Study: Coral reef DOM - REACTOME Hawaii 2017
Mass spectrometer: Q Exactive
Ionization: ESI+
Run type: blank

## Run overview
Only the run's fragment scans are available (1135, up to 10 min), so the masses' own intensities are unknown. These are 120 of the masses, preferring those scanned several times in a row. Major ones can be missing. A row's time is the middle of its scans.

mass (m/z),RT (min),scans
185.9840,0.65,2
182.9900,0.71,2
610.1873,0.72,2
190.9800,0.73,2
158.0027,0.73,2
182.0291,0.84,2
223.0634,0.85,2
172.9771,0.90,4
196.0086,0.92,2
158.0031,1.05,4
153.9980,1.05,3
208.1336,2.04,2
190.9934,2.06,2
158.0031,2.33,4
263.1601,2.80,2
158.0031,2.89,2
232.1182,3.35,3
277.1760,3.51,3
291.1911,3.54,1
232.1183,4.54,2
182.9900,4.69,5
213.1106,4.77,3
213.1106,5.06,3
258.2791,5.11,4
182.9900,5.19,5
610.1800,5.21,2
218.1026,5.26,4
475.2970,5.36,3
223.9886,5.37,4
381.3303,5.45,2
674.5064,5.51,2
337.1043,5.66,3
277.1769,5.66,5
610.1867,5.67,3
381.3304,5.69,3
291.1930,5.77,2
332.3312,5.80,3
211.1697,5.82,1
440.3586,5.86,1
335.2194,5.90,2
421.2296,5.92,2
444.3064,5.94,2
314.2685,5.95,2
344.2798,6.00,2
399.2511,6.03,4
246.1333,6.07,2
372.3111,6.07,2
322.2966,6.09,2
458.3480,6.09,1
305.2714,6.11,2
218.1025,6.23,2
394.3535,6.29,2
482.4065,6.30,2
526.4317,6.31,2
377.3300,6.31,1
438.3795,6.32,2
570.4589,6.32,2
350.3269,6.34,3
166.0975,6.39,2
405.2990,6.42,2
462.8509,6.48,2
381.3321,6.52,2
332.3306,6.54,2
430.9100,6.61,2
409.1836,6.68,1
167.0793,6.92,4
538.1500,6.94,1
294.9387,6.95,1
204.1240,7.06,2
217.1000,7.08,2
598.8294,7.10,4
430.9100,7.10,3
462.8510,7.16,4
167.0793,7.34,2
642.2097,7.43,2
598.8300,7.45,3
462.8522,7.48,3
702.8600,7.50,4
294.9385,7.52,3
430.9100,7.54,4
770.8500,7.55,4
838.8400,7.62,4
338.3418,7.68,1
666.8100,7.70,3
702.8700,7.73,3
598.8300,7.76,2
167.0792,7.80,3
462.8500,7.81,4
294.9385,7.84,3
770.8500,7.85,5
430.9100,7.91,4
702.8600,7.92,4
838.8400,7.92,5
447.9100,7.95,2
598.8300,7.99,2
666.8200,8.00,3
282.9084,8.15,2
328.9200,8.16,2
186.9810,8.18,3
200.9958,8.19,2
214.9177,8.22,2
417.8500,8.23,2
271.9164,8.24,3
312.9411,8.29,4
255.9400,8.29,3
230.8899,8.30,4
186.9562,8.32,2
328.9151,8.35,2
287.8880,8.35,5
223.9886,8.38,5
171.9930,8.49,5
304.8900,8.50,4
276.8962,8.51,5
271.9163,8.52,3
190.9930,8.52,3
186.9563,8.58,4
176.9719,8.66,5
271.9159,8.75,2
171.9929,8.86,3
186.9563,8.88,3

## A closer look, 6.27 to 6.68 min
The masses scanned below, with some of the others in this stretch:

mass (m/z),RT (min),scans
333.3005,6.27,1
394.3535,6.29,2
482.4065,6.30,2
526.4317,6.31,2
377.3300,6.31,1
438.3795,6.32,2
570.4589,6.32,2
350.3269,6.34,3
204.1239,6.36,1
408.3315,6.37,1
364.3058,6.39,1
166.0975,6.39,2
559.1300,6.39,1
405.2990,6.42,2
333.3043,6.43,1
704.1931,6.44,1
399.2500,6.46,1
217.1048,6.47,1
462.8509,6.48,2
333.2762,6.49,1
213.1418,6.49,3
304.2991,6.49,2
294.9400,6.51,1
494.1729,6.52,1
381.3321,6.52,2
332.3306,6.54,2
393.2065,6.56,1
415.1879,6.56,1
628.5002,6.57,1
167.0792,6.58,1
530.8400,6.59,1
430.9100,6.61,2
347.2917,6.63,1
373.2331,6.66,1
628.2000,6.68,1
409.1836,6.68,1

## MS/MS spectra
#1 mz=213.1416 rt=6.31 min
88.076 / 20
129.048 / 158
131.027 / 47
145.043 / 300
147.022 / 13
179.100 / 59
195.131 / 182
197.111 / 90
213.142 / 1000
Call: Losses from the precursor: H2O to 195.131.

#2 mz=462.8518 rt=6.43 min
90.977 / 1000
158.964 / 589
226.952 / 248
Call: Reads as salt cluster ion (C4H8O10Cl2Na6K+).

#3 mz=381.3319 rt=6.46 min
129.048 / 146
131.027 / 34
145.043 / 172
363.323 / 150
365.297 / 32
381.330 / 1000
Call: Ion formula probably C19H45N2O5+. Another ion of the same compound would help confirm this.

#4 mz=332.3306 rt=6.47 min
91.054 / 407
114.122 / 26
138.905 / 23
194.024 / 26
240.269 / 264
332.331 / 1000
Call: Tentatively Benzyl-dimethyl-tetradecylammonium, CCCCCCCCCCCCCC[N+](C)(C)Cc1ccccc1 or a related isomer (C23H42N, [M]+). Class: Benzene and substituted derivatives.
Annotated peaks: 332.331: C23H42N+ (precursor); 240.269: C16H34N+ (loss of C7H8); 91.054: C7H7+

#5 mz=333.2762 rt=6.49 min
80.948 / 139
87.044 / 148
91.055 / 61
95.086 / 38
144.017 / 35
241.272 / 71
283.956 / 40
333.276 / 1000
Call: Unassigned.

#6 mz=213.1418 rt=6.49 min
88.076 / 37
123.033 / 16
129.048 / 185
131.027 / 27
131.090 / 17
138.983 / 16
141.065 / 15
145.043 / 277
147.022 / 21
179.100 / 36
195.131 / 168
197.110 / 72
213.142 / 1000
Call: Losses from the precursor: H2O to 195.131.

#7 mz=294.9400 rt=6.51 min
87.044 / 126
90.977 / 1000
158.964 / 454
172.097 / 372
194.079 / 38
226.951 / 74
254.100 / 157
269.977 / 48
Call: Likely salt cluster ion.

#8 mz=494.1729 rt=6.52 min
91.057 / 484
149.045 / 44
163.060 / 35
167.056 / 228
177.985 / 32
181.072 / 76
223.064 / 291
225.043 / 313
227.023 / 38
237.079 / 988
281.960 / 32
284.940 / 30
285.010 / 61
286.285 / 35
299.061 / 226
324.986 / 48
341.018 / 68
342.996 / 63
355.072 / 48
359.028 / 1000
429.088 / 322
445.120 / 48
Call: Likely siloxane background ion.

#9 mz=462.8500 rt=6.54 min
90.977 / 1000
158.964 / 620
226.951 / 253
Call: Reads as salt cluster ion (C4H8O10Cl2Na6K+).

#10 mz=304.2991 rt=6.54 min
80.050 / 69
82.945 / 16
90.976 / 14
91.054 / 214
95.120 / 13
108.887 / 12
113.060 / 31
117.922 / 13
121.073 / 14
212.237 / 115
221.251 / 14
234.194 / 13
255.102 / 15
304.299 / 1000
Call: [M]+ of C21H38N: Benzododecinium, CCCCCCCCCCCC[N+](C)(C)Cc1ccccc1, or an isomer much like it. Class: Benzene and substituted derivatives. A better scan would help confirm this.
Annotated peaks: 304.299: C21H38N+ (precursor); 212.237: C14H30N+ (loss of C7H8); 91.054: C7H7+; 80.050: C5H6N+

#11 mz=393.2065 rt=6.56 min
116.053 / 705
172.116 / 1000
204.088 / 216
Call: Likely formula C18H36N2OS3 ([M+H]+, ion C18H37N2OS3+).
Candidates for C18H36N2OS3 [M+H]+, with the chance of each: CCCCN(CCCC)C(=O)SSC(=S)N(CCCC)CCCC (in silico) 0.10; CCCCN(CCCC)C(=S)S(=O)C(=S)N(CCCC)CCCC (in silico) 0.05; other 0.85
Annotated peaks: 204.088: C9H18NS2+; 172.116: C9H18NS+; 116.053: C5H10NS+

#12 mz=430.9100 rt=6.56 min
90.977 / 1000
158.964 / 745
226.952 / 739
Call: Likely salt cluster ion.

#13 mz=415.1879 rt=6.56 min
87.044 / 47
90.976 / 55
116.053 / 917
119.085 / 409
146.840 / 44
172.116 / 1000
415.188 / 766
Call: Comes out with scan 11, and the two masses fit one molecule, C18H36N2OS3, as [M+H]+ there and [M+Na]+ here. The ion is then C18H36N2NaOS3+.
Annotated peaks: 415.188: C18H36N2NaOS3+ (precursor); 172.116: C9H18NS+; 119.085: C9H11+; 116.053: C5H10NS+

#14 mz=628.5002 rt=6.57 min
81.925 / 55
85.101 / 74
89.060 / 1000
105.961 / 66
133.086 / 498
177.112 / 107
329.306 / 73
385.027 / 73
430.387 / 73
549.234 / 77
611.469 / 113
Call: Tentatively CCCCCCCCCCCCCCOCCOCCOCCOCCOCCOCCOCCOCCOCCO or a related isomer (C32H66O10, [M+NH4]+). Class: Organooxygen compounds.
Annotated peaks: 329.306: C20H41O3+; 177.112: C8H17O4+; 133.086: C6H13O3+; 89.060: C4H9O2+; 85.101: C6H13+

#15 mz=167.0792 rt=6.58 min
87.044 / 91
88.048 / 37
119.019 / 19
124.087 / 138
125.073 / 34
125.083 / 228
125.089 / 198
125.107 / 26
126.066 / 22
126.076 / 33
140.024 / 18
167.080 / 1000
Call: Unknown.

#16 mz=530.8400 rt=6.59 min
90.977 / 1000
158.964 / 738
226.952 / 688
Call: Reads as salt cluster ion (C5H9O12Cl2Na7K+).

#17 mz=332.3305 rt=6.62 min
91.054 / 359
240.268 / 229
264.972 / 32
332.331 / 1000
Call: Tentatively Benzyl-dimethyl-tetradecylammonium, CCCCCCCCCCCCCC[N+](C)(C)Cc1ccccc1 or a related isomer (C23H42N, [M]+). Class: Benzene and substituted derivatives.
Annotated peaks: 332.331: C23H42N+ (precursor); 240.268: C16H34N+ (loss of C7H8); 91.054: C7H7+

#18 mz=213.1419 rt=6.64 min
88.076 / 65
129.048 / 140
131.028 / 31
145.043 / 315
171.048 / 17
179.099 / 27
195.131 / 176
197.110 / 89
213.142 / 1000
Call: Losses from the precursor: H2O to 195.131.

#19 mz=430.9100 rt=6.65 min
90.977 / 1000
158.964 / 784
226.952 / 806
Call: Likely salt cluster ion.

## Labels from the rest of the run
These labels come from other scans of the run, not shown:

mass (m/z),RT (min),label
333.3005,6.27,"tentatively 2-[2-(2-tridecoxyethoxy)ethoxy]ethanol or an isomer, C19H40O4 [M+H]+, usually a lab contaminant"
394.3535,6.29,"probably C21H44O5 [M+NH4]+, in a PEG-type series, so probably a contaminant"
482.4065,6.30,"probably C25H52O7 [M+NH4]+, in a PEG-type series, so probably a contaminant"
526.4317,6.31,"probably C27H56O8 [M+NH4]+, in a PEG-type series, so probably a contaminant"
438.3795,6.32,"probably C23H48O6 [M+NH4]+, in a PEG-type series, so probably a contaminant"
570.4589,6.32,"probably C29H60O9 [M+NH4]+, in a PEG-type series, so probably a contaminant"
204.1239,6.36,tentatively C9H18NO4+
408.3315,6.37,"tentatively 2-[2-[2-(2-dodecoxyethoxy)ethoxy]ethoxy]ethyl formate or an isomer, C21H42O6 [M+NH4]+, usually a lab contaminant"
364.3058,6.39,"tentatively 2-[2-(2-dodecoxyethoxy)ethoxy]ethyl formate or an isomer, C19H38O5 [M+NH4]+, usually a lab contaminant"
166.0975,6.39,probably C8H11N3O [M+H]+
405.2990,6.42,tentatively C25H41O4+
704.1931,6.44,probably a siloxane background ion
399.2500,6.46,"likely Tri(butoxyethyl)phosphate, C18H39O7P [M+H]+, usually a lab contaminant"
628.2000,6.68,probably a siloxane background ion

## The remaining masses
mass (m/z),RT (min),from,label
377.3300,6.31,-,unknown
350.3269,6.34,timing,"probably [M+NH4]+ of the molecule that gives 333.3005 (tentatively 2-[2-(2-tridecoxyethoxy)ethoxy]ethanol or an isomer), usually a lab contaminant"
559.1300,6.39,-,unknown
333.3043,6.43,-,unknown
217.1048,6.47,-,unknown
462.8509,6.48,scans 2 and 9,probably a salt cluster ion
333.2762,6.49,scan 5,unknown
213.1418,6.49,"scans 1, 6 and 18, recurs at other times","unknown (perhaps background, or a peak's tail)"
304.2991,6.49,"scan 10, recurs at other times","likely Benzododecinium or an isomer, C21H38N [M]+, usually a lab contaminant (perhaps background, or a peak's tail)"
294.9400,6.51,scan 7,probably a salt cluster ion
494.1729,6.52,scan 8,probably a siloxane background ion
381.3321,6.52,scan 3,tentatively C19H45N2O5+
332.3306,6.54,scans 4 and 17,"tentatively Benzyl-dimethyl-tetradecylammonium or an isomer, C23H42N [M]+, usually a lab contaminant"
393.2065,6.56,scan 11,probably C18H36N2OS3 [M+H]+
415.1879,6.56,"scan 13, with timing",probably [M+Na]+ of the molecule that gives 393.2065 (C18H36N2OS3)
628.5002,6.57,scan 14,"tentatively CCCCCCCCCCCCCCOCCOCCOCCOCCOCCOCCOCCOCCOCCO or an isomer, C32H66O10 [M+NH4]+, usually a lab contaminant"
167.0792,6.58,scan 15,unknown
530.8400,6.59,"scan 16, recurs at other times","probably a salt cluster ion (perhaps background, or a peak's tail)"
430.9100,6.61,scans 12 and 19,probably a salt cluster ion
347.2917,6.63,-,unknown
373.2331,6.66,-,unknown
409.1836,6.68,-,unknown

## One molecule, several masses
- At 6.27 min, 2 masses probably come from one molecule, tentatively 2-[2-(2-tridecoxyethoxy)ethoxy]ethanol or an isomer (C19H40O4), usually a lab contaminant: 333.3005 [M+H]+ and 350.3269 [M+NH4]+.
- At 6.56 min, 2 masses probably come from one molecule, C18H36N2OS3: 393.2065 [M+H]+ and 415.1879 [M+Na]+.